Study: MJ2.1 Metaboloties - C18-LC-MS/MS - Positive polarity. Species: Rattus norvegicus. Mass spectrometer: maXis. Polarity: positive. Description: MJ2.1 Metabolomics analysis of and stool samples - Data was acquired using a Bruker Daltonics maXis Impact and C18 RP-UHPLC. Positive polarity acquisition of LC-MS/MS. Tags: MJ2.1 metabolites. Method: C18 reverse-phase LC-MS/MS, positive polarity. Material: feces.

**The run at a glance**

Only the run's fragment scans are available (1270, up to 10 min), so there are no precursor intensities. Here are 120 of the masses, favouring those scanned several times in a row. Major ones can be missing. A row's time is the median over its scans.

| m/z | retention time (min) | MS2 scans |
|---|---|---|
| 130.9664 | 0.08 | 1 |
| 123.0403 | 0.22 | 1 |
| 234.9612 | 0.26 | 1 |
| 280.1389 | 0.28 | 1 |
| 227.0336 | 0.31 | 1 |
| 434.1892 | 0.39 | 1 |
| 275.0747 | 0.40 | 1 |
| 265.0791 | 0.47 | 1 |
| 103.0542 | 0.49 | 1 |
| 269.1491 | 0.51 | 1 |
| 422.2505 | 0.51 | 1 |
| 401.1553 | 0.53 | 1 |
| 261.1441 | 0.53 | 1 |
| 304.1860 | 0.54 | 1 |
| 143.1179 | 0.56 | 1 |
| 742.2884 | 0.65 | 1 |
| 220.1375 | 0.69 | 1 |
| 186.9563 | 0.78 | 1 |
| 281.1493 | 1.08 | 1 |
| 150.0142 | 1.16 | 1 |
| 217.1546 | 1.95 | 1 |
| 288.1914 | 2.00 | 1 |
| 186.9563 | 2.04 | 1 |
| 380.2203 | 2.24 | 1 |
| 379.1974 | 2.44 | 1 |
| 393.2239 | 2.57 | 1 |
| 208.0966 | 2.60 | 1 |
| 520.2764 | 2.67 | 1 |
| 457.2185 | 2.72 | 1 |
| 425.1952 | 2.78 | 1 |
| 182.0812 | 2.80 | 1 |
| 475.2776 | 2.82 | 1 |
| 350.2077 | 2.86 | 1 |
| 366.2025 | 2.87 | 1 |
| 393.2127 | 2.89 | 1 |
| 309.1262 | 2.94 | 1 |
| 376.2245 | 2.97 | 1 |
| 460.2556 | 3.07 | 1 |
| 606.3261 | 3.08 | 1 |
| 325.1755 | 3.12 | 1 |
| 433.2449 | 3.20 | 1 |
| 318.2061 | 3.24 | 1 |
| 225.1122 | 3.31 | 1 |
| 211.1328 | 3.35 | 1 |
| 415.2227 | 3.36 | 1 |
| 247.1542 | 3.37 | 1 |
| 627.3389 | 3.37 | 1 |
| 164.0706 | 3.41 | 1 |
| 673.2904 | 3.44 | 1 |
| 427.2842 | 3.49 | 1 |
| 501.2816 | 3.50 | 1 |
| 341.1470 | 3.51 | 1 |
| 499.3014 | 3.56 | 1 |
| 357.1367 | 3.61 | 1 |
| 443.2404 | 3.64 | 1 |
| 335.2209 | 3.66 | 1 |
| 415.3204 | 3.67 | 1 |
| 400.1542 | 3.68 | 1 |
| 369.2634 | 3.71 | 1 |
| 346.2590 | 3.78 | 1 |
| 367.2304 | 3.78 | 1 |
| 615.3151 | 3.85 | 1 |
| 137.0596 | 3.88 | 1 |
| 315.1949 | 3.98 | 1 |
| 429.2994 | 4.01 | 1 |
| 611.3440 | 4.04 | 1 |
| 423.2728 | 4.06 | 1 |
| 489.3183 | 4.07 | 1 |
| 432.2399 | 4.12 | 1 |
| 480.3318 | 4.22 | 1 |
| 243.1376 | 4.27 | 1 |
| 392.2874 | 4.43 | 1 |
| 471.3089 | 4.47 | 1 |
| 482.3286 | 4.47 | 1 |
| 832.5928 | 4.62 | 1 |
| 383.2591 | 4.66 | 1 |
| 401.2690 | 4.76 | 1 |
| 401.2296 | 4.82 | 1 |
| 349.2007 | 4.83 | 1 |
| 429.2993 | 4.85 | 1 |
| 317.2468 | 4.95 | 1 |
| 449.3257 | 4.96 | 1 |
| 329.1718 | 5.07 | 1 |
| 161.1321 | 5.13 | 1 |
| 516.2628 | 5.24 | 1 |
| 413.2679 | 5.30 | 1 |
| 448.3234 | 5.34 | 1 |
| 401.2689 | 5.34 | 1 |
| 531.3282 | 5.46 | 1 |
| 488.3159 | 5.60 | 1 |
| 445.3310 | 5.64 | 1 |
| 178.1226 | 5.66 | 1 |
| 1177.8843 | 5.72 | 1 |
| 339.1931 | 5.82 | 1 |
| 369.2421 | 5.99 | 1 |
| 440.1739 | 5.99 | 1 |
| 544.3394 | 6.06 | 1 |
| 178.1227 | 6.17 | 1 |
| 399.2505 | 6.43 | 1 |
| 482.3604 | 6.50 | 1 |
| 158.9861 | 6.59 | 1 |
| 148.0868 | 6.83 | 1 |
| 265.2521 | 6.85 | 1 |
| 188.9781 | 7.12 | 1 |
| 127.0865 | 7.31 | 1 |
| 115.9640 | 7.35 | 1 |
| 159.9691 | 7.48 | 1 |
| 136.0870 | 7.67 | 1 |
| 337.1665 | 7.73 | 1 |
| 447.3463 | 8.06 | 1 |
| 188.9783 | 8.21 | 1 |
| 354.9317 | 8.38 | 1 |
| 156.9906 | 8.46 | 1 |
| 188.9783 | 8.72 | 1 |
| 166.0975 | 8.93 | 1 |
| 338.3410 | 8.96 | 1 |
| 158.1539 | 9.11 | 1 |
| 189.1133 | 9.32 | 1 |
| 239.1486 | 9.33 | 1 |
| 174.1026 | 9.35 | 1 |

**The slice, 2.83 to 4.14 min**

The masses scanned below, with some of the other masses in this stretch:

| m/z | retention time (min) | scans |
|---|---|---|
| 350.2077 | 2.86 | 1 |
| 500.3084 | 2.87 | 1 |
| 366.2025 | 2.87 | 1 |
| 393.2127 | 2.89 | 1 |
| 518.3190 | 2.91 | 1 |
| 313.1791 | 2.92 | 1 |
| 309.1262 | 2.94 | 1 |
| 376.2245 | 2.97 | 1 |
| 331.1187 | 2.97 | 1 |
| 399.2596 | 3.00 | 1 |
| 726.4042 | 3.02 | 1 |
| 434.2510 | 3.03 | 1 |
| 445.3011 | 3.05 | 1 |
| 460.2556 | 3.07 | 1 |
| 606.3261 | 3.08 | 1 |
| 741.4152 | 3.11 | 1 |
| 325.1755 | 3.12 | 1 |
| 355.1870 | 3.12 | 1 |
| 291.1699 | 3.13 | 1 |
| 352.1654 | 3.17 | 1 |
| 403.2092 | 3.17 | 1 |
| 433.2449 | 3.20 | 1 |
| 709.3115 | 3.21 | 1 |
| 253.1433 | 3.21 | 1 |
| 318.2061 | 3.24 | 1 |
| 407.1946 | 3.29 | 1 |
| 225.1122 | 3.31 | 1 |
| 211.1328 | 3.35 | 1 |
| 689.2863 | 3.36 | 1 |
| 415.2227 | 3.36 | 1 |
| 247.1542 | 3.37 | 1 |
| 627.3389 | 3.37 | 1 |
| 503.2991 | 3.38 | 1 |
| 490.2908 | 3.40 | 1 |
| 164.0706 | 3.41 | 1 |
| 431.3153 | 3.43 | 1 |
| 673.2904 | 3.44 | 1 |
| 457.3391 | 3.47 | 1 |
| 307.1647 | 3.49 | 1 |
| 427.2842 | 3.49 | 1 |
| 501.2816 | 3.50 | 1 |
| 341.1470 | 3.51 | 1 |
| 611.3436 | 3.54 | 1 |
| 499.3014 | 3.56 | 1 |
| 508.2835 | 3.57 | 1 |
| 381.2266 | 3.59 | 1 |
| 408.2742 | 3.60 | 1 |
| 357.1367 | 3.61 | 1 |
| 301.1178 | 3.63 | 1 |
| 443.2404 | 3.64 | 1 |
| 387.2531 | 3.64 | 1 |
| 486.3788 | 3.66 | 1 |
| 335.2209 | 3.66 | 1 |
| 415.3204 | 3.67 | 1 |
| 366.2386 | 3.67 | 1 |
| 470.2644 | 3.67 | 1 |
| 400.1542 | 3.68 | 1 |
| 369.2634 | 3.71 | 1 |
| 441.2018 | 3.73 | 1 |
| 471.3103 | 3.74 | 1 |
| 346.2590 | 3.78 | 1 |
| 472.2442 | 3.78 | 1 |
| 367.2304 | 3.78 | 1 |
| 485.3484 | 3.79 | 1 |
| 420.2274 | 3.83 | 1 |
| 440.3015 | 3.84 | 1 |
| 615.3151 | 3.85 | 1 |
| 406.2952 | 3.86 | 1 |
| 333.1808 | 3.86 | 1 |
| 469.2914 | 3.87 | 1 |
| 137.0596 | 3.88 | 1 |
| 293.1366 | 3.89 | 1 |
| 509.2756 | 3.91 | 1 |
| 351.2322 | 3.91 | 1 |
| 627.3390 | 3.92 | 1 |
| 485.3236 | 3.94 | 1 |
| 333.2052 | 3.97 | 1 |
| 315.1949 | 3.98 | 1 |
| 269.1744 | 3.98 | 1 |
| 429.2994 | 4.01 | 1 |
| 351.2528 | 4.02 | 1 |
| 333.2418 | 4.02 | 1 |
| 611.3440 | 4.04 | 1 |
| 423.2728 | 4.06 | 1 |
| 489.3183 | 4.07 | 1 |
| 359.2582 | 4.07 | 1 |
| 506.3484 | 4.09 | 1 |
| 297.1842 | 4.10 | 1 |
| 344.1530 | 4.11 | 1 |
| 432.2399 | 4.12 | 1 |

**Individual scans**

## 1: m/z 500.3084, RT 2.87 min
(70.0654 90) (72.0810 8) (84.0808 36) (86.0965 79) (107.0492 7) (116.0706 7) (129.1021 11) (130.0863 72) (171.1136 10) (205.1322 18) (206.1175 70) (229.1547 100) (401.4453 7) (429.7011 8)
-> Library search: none. No formula scored well. Fragments with one fitting formula: 116.0706 C5H10NO2+, 86.0965 C5H12N+, 84.0808 C5H10N+, 72.0810 C4H10N+, 70.0654 C4H8N+. Often a marker: 86.0965 (leucine or isoleucine immonium), 84.0808 (lysine or pipecolate immonium), 70.0654 (proline immonium); isomers are possible.

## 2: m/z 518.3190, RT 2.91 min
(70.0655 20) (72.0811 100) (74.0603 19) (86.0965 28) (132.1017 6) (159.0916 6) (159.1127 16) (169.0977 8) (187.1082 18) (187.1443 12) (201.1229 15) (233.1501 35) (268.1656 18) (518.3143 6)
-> Tentative composition C23H44N5O8+. Confidence 0.52.
Annotated peaks: 70.0655 C4H8N+; 72.0811 C4H10N+; 74.0603 C3H8NO+; 86.0965 C5H12N+; 132.1017 C6H14NO2+; 159.0916 C10H11N2+; 159.1127 C7H15N2O2+; 169.0977 C8H13N2O2+; 187.1082 C8H15N2O3+; 187.1443 C9H19N2O2+; 201.1229 C9H17N2O3+; 233.1501 C10H21N2O4+; 268.1656 C13H22N3O3+; 518.3143 C23H44N5O8+ precursor

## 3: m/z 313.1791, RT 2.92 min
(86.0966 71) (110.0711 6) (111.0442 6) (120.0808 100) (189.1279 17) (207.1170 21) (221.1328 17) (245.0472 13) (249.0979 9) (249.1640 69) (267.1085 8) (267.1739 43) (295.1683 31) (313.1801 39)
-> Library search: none. No formula scored well. Precursor loses H2O to 295.1683, CH2O2 to 267.1739, CH2O2 + H2O to 249.1640. Fragments with one fitting formula: 120.0808 C8H10N+, 110.0711 C5H8N3+, 86.0966 C5H12N+. Often a marker: 120.0808 (phenylalanine immonium), 86.0966 (leucine or isoleucine immonium); isomers are possible.

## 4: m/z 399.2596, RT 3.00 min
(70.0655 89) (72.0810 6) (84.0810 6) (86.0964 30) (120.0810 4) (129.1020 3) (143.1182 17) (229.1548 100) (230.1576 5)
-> [M+H]+ of C19H34N4O5; a weak lead is CCC(C)C(NC(=O)C1CCCN1C(=O)C(NC(=O)C(C)N)C(C)C)C(=O)O or something close to it. Confidence 0.52.
Possible structures for C19H34N4O5 [M+H]+ (probability): CCC(C)C(NC(=O)C1CCCN1C(=O)C(NC(=O)C(C)N)C(C)C)C(=O)O, p=36%; CC(C)CC(NC(=O)C1CCCN1C(=O)C(NC(=O)C(C)N)C(C)C)C(=O)O (in silico), p=3%; something else, p=61%
Annotated peaks: 70.0655 C4H8N+; 72.0810 C4H10N+; 84.0810 C5H10N+; 86.0964 C5H12N+; 143.1182 C7H15N2O+; 229.1548 C11H21N2O3+

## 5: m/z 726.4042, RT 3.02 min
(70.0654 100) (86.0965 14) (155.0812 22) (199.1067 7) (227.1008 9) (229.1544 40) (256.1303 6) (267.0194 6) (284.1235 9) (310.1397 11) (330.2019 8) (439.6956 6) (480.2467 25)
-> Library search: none. No formula scored well. Fragments with one fitting formula: 86.0965 C5H12N+, 70.0654 C4H8N+. Often a marker: 70.0654 (proline immonium); isomers are possible.

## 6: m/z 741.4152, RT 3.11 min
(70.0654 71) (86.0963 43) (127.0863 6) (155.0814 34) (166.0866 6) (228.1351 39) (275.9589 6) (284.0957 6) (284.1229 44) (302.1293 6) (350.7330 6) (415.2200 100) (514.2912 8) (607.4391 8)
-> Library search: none. No formula scored well. Fragments with one fitting formula: 86.0963 C5H12N+, 70.0654 C4H8N+. Often a marker: 86.0963 (leucine or isoleucine immonium), 70.0654 (proline immonium); isomers are possible.

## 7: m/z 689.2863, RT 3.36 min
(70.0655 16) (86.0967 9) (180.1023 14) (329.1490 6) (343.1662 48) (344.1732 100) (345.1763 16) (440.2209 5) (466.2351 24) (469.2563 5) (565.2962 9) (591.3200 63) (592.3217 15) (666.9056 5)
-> Formula C30H48N4O10S2 ([M+H]+), rings plus double bonds: 9. No structure assigned.
Annotated peaks: 70.0655 C4H8N+; 86.0967 C5H12N+; 180.1023 C10H14NO2+; 440.2209 C21H34N3O5S+; 591.3200 C30H47N4O6S+

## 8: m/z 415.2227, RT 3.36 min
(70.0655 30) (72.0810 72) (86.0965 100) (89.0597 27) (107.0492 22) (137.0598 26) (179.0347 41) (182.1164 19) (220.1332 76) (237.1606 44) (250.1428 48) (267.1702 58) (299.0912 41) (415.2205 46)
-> C23H31N2O5+; most likely C23H30N2O5 as [M+H]+. No structure assigned. Confidence 0.91. Class: Phenols.
Possible structures for C23H30N2O5 [M+H]+ (probability): COc1cc(CCC(=O)NCCCCNC(=O)CCc2ccc(O)cc2)ccc1O (in silico), p=21%; something else, p=79%
Annotated peaks: 70.0655 C4H8N+; 72.0810 C4H10N+; 86.0965 C5H12N+; 107.0492 C7H7O+; 137.0598 C8H9O2+; 179.0347 C9H7O4+; 220.1332 C13H18NO2+; 237.1606 C13H21N2O2+; 250.1428 C14H20NO3+; 267.1702 C14H23N2O3+; 299.0912 C17H15O5+; 415.2205 C23H31N2O5+ precursor

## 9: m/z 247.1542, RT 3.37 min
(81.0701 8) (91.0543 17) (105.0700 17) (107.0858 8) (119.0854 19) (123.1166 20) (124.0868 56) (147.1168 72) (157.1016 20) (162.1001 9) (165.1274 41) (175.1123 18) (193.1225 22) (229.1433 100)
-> C12H23O5+; most likely C12H22O5 as [M+H]+. No structure assigned. Confidence 0.98.
Annotated peaks: 81.0701 C6H9+; 91.0543 C7H7+; 105.0700 C8H9+; 107.0858 C8H11+; 119.0854 C9H11+; 123.1166 C9H15+; 147.1168 C11H15+; 157.1016 C12H13+; 165.1274 C11H17O+; 175.1123 C12H15O+; 193.1225 C12H17O2+; 229.1433 C12H21O4+

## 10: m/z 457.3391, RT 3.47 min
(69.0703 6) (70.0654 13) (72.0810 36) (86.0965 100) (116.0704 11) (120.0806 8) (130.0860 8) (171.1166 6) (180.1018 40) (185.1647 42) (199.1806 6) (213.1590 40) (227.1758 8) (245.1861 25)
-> C23H45N4O5+; most likely C23H44N4O5 as [M+H]+. No structure assigned. Confidence 0.96.
Annotated peaks: 69.0703 C5H9+; 70.0654 C4H8N+; 72.0810 C4H10N+; 86.0965 C5H12N+; 116.0704 C5H10NO2+; 120.0806 C8H10N+; 130.0860 C6H12NO2+; 171.1166 C13H15+; 180.1018 C10H14NO2+; 185.1647 C10H21N2O+; 199.1806 C11H23N2O+; 213.1590 C11H21N2O2+; 227.1758 C12H23N2O2+; 245.1861 C12H25N2O3+

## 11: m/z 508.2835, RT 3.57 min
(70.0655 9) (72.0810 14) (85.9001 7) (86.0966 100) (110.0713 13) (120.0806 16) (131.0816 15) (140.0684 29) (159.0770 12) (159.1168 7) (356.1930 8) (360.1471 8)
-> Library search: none. No formula scored well. Fragments with one fitting formula: 159.1168 C12H15+, 131.0816 C5H11N2O2+, 120.0806 C8H10N+, 86.0966 C5H12N+, 72.0810 C4H10N+, 70.0655 C4H8N+. Often a marker: 120.0806 (phenylalanine immonium), 86.0966 (leucine or isoleucine immonium); isomers are possible.

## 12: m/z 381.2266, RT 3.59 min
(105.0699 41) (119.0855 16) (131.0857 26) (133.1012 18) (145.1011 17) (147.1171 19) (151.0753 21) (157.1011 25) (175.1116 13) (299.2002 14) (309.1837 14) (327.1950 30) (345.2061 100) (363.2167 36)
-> Tentative composition C21H33O6+. Confidence 0.78. Class: Steroids and steroid derivatives.
Annotated peaks: 105.0699 C8H9+; 119.0855 C9H11+; 131.0857 C10H11+; 133.1012 C10H13+; 145.1011 C11H13+; 147.1171 C11H15+; 151.0753 C9H11O2+; 157.1011 C12H13+; 175.1116 C12H15O+; 299.2002 C20H27O2+; 309.1837 C21H25O2+; 327.1950 C21H27O3+; 345.2061 C21H29O4+; 363.2167 C21H31O5+

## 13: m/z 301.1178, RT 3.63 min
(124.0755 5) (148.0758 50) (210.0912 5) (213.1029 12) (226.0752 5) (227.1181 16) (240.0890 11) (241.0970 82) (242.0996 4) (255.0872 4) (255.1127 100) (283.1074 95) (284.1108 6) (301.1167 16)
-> C16H17N2O4+; most likely C16H16N2O4 as [M+H]+. No structure assigned. Confidence 0.81.
Possible structures for C16H16N2O4 [M+H]+ (probability): C=CC1=C(C)C(=CC2=C(C)C(=CCC(=O)O)C(=O)N2)NC1=O (in silico), p=5%; C=CC1=C(C)C(=O)NC1=CC1=C(C)C(=CCC(=O)O)C(=O)N1 (in silico), p=5%; something else, p=90%
Annotated peaks: 124.0755 C7H10NO+; 148.0758 C9H10NO+; 210.0912 C14H12NO+; 213.1029 C13H13N2O+; 227.1181 C14H15N2O+; 240.0890 C14H12N2O2+•; 241.0970 C14H13N2O2+; 255.1127 C15H15N2O2+; 283.1074 C16H15N2O3+; 301.1167 C16H17N2O4+ precursor

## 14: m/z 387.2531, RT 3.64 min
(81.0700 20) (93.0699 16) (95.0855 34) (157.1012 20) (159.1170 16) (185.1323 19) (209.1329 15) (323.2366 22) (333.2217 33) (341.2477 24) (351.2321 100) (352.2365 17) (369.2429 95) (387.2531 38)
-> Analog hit: 3alpha,6beta,7beta,12alpha-Tetrahydroxy-5beta-cholan-24-oic Acid | CC(CCC(=O)O)C1CCC2C3C(O)C(O)C4CC(O)CCC4(C)C3CC(O)C12C | [M+H-2H2O]+ | delta -2.0157 | -H2. Ion formula C24H35O4+. Treat the relationship as a lead only.
Annotated peaks: 93.0699 C7H9+; 95.0855 C7H11+; 157.1012 C12H13+; 159.1170 C12H15+; 185.1323 C14H17+; 209.1329 C16H17+; 323.2366 C23H31O+; 333.2217 C24H29O+; 351.2321 C24H31O2+; 369.2429 C24H33O3+; 387.2531 C24H35O4+ precursor

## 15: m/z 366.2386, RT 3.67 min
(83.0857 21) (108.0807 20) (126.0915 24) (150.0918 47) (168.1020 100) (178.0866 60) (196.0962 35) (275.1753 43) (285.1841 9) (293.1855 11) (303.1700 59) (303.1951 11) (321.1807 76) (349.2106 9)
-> C19H32N3O4+ fits the precursor's mass; [M+H]+ of C19H31N3O4. Structure not assigned.
Annotated peaks: 83.0857 C6H11+; 108.0807 C7H10N+; 126.0915 C7H12NO+; 150.0918 C9H12NO+; 168.1020 C9H14NO2+; 178.0866 C10H12NO2+; 196.0962 C10H14NO3+; 275.1753 C16H23N2O2+; 293.1855 C16H25N2O3+; 303.1700 C17H23N2O3+; 321.1807 C17H25N2O4+; 349.2106 C19H29N2O4+

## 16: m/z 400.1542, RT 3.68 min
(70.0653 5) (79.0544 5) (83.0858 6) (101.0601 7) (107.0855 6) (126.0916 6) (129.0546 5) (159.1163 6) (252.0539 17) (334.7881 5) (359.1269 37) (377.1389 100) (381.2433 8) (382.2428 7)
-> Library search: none. No formula scored well. Fragments with one fitting formula: 159.1163 C12H15+, 126.0916 C7H12NO+, 107.0855 C8H11+, 101.0601 C5H9O2+, 83.0858 C6H11+, 79.0544 C6H7+, 70.0653 C4H8N+.

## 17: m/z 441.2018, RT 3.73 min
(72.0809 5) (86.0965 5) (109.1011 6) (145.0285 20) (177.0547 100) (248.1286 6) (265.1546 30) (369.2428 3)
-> [M+H]+ of C24H28N2O6. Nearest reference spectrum Diferuloyl putrescine, COc1cc(C=CC(=O)NCCCCNC(=O)C=Cc2ccc(O)c(OC)c2)ccc1O; the fit is partial, so an isomer is as likely.
Annotated peaks: 145.0285 C9H5O2+; 177.0547 C10H9O3+; 248.1286 C14H18NO3+; 265.1546 C14H21N2O3+

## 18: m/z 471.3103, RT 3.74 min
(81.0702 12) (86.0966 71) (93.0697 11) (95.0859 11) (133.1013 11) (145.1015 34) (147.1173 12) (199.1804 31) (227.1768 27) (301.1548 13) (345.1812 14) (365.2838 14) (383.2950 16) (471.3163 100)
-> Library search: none. No formula scored well. Fragments with one fitting formula: 147.1173 C11H15+, 145.1015 C11H13+, 133.1013 C10H13+, 95.0859 C7H11+, 93.0697 C7H9+, 86.0966 C5H12N+, 81.0702 C6H9+. Often a marker: 86.0966 (leucine or isoleucine immonium); isomers are possible.

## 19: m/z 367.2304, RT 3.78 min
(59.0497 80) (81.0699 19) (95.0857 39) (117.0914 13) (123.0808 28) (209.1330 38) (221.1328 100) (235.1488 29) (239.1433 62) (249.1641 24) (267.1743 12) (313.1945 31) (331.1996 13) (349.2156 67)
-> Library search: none. No formula scored well. Fragments with one fitting formula: 123.0808 C8H11O+, 117.0914 C6H13O2+, 95.0857 C7H11+, 81.0699 C6H9+, 59.0497 C3H7O+.

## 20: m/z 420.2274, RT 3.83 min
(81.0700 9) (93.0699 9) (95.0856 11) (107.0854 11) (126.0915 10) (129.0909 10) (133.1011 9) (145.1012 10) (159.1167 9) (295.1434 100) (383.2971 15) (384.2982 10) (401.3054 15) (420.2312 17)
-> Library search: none. Candidate ion formulas, none certain: C25H30N3O3+ 0.17. Fragments with one fitting formula: 159.1167 C12H15+, 145.1012 C11H13+, 133.1011 C10H13+, 126.0915 C7H12NO+, 107.0854 C8H11+, 95.0856 C7H11+, 93.0699 C7H9+, 81.0700 C6H9+.

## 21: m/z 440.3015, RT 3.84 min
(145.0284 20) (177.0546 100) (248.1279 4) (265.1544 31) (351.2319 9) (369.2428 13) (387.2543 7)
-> Tentative composition C24H42NO6+. A better scan would help confirm this. Confidence 0.69.
Annotated peaks: 145.0284 C9H5O2+; 177.0546 C10H9O3+; 351.2319 C24H31O2+; 369.2428 C24H33O3+; 387.2543 C24H35O4+

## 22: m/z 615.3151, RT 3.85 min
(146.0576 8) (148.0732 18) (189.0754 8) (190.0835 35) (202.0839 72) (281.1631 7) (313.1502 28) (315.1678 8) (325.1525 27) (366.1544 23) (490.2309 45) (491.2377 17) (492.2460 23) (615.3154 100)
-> [M+Na]+ of C33H44N4O6; best candidate, uncertain: Urobilinogen, CCC1=C(C)C(Cc2[nH]c(Cc3[nH]c(CC4NC(=O)C(C)=C4CC)c(C)c3CCC(=O)O)c(CCC(=O)O)c2C)NC1=O. Confidence 0.67.
Possible structures for C33H44N4O6 [M+Na]+ (probability): Urobilinogen, CCC1=C(C)C(Cc2[nH]c(Cc3[nH]c(CC4NC(=O)C(C)=C4CC)c(C)c3CCC(=O)O)c(CCC(=O)O)c2C)NC1=O, p=67%; CCC1=C(C)C(Cc2[nH]c(Cc3[nH]c(CC4NC(=O)C(CC)=C4C)c(C)c3CCC(=O)O)c(CCC(=O)O)c2C)NC1=O, p=8%; something else, p=25%
Annotated peaks: 146.0576 C7H9NNaO+; 148.0732 C7H11NNaO+; 190.0835 C9H13NNaO2+; 202.0839 C10H13NNaO2+; 281.1631 C16H22N2NaO+; 491.2377 C28H36NaO6+; 492.2460 C26H35N3NaO5+; 615.3154 C33H44N4NaO6+ precursor

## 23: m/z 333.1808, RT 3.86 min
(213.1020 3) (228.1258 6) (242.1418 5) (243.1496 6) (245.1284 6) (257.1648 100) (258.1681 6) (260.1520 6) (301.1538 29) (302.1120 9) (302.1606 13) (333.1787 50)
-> Tentative composition C18H25N2O4+. Confidence 0.86.
Annotated peaks: 243.1496 C15H19N2O+; 245.1284 C14H17N2O2+; 257.1648 C16H21N2O+; 301.1538 C17H21N2O3+; 333.1787 C18H25N2O4+ precursor

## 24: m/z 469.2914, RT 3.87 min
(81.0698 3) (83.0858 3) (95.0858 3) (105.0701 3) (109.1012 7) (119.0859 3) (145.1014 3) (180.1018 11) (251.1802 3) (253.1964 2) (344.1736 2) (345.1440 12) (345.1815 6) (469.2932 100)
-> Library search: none. No formula scored well. Fragments with one fitting formula: 145.1014 C11H13+, 119.0859 C9H11+, 109.1012 C8H13+, 105.0701 C8H9+, 95.0858 C7H11+, 83.0858 C6H11+, 81.0698 C6H9+.

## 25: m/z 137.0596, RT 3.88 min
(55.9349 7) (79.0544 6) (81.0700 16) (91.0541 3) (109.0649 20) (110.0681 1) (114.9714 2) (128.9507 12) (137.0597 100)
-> The ion is C8H9O2+. Confidence 1.00.
Annotated peaks: 79.0544 C6H7+; 81.0700 C6H9+; 91.0541 C7H7+; 109.0649 C7H9O+; 137.0597 C8H9O2+ precursor

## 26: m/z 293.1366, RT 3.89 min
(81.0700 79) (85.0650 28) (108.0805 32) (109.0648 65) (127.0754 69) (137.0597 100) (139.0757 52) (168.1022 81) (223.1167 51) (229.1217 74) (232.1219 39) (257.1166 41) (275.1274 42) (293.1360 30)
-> The ion is C16H21O5+. Confidence 0.99.
Annotated peaks: 81.0700 C6H9+; 85.0650 C5H9O+; 109.0648 C7H9O+; 127.0754 C7H11O2+; 137.0597 C8H9O2+; 139.0757 C8H11O2+; 229.1217 C15H17O2+; 257.1166 C16H17O3+; 275.1274 C16H19O4+; 293.1360 C16H21O5+ precursor

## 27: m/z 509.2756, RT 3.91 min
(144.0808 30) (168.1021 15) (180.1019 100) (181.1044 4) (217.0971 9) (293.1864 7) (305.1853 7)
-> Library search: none. Candidate ion formulas, none certain: C28H37N4O5+ 0.14. Fragments with one fitting formula: 144.0808 C10H10N+.

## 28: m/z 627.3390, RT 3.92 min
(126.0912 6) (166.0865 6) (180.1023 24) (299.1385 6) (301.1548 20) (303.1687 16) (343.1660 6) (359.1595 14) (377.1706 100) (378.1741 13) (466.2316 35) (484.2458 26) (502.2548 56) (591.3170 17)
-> Tentative composition C33H47N4O8+. Confidence 0.63.
Annotated peaks: 126.0912 C7H12NO+; 166.0865 C9H12NO2+; 180.1023 C10H14NO2+; 299.1385 C17H19N2O3+; 301.1548 C17H21N2O3+; 303.1687 C17H23N2O3+; 343.1660 C19H23N2O4+; 359.1595 C19H23N2O5+; 377.1706 C19H25N2O6+; 502.2548 C26H36N3O7+; 591.3170 C33H43N4O6+

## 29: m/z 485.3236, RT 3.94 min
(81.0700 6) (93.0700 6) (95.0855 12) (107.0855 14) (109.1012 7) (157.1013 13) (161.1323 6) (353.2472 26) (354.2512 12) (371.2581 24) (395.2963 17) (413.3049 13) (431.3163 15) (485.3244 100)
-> Tentative composition C30H45O5+. A better scan would help confirm this. Confidence 0.75.
Annotated peaks: 81.0700 C6H9+; 93.0700 C7H9+; 95.0855 C7H11+; 107.0855 C8H11+; 109.1012 C8H13+; 157.1013 C12H13+; 161.1323 C12H17+; 353.2472 C24H33O2+; 371.2581 C24H35O3+; 395.2963 C27H39O2+; 413.3049 C27H41O3+; 431.3163 C27H43O4+; 485.3244 C30H45O5+ precursor

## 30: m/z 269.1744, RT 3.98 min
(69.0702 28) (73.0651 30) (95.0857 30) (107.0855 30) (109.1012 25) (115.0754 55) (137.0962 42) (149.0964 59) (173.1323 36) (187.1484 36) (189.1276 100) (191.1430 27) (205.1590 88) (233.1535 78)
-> C15H25O4+; most likely C15H24O4 as [M+H]+. No structure assigned. Confidence 0.91.
Possible structures for C15H24O4 [M+H]+ (probability): CC1=CC(=O)CC(C)(C)C1(O)CCC(C)CC(=O)O, p=45%; something else, p=55%
Annotated peaks: 69.0702 C5H9+; 73.0651 C4H9O+; 95.0857 C7H11+; 107.0855 C8H11+; 109.1012 C8H13+; 115.0754 C6H11O2+; 137.0962 C9H13O+; 149.0964 C10H13O+; 173.1323 C13H17+; 187.1484 C14H19+; 189.1276 C13H17O+; 191.1430 C13H19O+; 205.1590 C14H21O+; 233.1535 C15H21O2+

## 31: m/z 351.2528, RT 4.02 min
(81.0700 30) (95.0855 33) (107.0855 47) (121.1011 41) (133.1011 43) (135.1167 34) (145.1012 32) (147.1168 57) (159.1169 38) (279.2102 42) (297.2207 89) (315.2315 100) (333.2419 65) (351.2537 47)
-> C21H35O4+; most likely C21H34O4 as [M+H]+. No structure assigned. Confidence 0.95. Class: Steroids and steroid derivatives.
Possible structures for C21H34O4 [M+H]+ (probability): 3alpha,20alpha,21-Trihydroxy-5beta-pregnane-11-one, CC12CC(=O)C3C(CCC4CC(O)CCC43C)C1CCC2C(O)CO, p=30%; Pregnanetriolone, CC(O)C1(O)CCC2C3CCC4CC(O)CCC4(C)C3C(=O)CC21C, p=7%; something else, p=63%
Annotated peaks: 81.0700 C6H9+; 95.0855 C7H11+; 107.0855 C8H11+; 121.1011 C9H13+; 133.1011 C10H13+; 135.1167 C10H15+; 145.1012 C11H13+; 147.1168 C11H15+; 159.1169 C12H15+; 279.2102 C21H27+; 297.2207 C21H29O+; 315.2315 C21H31O2+; 333.2419 C21H33O3+; 351.2537 C21H35O4+ precursor

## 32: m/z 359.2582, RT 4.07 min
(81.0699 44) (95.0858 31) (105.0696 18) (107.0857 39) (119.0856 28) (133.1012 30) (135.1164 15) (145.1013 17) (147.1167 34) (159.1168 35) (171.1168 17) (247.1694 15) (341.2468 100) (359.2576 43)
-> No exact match. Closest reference: Deoxycholic acid, CC(CCC(=O)O)C1CCC2C3CCC4CC(O)CCC4(C)C3CC(O)C12C ([M+H-H2O]+ 375.2894), shifted by -16.0313 (-CH4). Ion formula C23H35O3+. The link is tentative.
Annotated peaks: 81.0699 C6H9+; 95.0858 C7H11+; 105.0696 C8H9+; 107.0857 C8H11+; 119.0856 C9H11+; 133.1012 C10H13+; 135.1164 C10H15+; 145.1013 C11H13+; 147.1167 C11H15+; 159.1168 C12H15+; 171.1168 C13H15+; 341.2468 C23H33O2+; 359.2576 C23H35O3+ precursor

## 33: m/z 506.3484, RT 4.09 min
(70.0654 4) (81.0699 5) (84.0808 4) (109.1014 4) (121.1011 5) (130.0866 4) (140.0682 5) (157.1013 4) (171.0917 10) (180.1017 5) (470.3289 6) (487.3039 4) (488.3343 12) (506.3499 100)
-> The ion is C29H48NO6+. A better scan would help confirm this. Confidence 0.92.
Possible structures for C29H44O6 [M+NH4]+ (probability): CC1(C)CCC2(C(=O)O)CCC3=C(CCC4C3(C)CCC3C4(C)CC(O)C(O)C3(C)C(=O)O)C2C1, p=26%; something else, p=74%
Annotated peaks: 70.0654 C4H8N+; 81.0699 C6H9+; 84.0808 C5H10N+; 109.1014 C8H13+; 121.1011 C9H13+; 130.0866 C6H12NO2+; 157.1013 C12H13+; 180.1017 C10H14NO2+; 470.3289 C29H44NO4+; 488.3343 C29H46NO5+; 506.3499 C29H48NO6+ precursor

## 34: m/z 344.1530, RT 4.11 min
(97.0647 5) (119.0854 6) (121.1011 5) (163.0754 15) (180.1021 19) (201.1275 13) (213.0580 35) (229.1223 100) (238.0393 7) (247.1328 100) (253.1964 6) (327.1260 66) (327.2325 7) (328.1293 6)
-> C16H26NO5S+; most likely C16H22O5S as [M+NH4]+. No structure assigned. Confidence 0.92.
Annotated peaks: 97.0647 C6H9O+; 119.0854 C9H11+; 121.1011 C9H13+; 163.0754 C10H11O2+; 180.1021 C10H14NO2+; 201.1275 C14H17O+; 213.0580 C10H13O3S+; 229.1223 C15H17O2+; 247.1328 C15H19O3+; 327.1260 C16H23O5S+

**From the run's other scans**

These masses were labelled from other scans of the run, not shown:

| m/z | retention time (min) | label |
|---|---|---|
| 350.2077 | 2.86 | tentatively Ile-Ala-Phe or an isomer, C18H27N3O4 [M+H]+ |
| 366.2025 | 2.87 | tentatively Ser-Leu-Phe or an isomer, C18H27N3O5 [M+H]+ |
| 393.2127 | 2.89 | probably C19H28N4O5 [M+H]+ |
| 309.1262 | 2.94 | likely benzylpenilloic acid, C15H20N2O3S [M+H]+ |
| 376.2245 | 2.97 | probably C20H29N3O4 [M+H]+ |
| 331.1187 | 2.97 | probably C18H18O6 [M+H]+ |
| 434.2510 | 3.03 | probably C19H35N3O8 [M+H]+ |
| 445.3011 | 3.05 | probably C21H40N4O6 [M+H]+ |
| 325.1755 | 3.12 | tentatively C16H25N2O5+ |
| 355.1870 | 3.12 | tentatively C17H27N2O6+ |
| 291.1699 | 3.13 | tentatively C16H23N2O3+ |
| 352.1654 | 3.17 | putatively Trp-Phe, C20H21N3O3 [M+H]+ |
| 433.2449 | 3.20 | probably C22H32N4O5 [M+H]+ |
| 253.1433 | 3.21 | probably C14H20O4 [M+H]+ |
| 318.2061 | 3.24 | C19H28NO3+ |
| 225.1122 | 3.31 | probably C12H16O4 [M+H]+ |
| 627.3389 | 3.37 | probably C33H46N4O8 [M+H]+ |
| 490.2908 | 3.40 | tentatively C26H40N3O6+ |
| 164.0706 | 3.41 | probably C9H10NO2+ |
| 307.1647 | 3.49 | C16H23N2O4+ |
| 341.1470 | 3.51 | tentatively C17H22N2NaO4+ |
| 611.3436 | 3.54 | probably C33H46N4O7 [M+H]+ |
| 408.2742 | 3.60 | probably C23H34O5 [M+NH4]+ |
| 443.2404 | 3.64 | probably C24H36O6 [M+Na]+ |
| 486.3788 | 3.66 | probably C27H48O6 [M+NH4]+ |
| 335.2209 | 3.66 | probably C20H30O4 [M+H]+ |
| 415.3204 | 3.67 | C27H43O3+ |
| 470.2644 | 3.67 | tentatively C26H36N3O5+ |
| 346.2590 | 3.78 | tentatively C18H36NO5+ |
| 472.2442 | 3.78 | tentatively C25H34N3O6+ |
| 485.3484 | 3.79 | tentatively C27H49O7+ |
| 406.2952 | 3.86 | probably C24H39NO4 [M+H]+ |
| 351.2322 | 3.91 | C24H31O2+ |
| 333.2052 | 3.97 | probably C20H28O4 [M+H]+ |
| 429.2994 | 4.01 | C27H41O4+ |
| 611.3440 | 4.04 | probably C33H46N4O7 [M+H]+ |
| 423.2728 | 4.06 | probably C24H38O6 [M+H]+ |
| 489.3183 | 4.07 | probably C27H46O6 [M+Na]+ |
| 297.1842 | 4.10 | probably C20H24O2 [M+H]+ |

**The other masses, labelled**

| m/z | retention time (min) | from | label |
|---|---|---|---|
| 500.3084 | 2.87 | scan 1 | unknown |
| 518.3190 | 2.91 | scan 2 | tentatively C23H44N5O8+ |
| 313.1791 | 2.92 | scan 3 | unknown |
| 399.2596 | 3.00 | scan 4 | tentatively CCC(C)C(NC(=O)C1CCCN1C(=O)C(NC(=O)C(C)N)C(C)C)C(=O)O or an isomer, C19H34N4O5 [M+H]+ |
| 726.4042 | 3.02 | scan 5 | unknown |
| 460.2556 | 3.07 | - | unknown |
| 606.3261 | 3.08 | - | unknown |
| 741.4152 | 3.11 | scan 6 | unknown |
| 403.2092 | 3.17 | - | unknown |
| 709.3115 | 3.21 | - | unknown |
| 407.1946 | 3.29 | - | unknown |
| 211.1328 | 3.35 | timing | probably [M+H-2H2O]+ of the molecule that gives 247.1542 (C12H22O5) |
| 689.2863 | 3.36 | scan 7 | probably C30H48N4O10S2 [M+H]+ |
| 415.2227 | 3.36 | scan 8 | probably C23H30N2O5 [M+H]+ |
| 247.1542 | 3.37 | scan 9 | probably C12H22O5 [M+H]+ |
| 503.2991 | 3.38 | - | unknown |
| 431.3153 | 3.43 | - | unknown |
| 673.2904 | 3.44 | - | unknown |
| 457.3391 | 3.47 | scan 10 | probably C23H44N4O5 [M+H]+ |
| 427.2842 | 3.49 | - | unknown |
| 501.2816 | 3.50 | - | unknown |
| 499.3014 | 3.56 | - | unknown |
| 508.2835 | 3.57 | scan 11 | unknown |
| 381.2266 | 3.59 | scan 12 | tentatively C21H33O6+ |
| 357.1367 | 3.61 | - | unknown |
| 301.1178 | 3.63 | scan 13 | probably C16H16N2O4 [M+H]+ |
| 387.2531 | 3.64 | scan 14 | C24H35O4+ |
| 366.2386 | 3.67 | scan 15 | probably C19H31N3O4 [M+H]+ |
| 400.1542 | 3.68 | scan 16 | unknown |
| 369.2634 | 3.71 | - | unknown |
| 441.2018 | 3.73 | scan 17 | tentatively Diferuloyl putrescine or an isomer, C24H28N2O6 [M+H]+ |
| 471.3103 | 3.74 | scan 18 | unknown |
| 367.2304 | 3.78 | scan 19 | unknown |
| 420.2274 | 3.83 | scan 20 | unknown |
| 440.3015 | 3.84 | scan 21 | tentatively C24H42NO6+ |
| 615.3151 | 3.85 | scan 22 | tentatively Urobilinogen, C33H44N4O6 [M+Na]+ |
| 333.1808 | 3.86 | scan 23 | tentatively C18H25N2O4+ |
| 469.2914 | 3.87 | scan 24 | unknown |
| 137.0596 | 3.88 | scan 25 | C8H9O2+ |
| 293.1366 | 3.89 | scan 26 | C16H21O5+ |
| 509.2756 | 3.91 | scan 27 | unknown |
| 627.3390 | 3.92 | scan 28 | tentatively C33H47N4O8+ |
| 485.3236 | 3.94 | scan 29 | tentatively C30H45O5+ |
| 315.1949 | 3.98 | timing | probably [M+H-H2O]+ of the molecule that gives 333.2052 (C20H28O4) |
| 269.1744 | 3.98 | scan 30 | probably C15H24O4 [M+H]+ |
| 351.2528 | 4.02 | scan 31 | probably C21H34O4 [M+H]+ |
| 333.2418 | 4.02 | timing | probably [M+H-H2O]+ of the molecule that gives 351.2528 (C21H34O4) |
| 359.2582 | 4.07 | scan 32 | C23H35O3+ |
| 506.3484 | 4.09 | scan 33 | probably C29H48NO6+ |
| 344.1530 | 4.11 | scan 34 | probably C16H22O5S [M+NH4]+ |
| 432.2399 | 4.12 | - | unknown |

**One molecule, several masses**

- At 3.37 min, 2 masses probably come from one molecule, C12H22O5: 247.1542 [M+H]+ and 211.1328 [M+H-2H2O]+.
- At 3.97 min, 2 masses probably come from one molecule, C20H28O4: 333.2052 [M+H]+ and 315.1949 [M+H-H2O]+.
- At 4.02 min, 2 masses probably come from one molecule, C21H34O4: 351.2528 [M+H]+ and 333.2418 [M+H-H2O]+.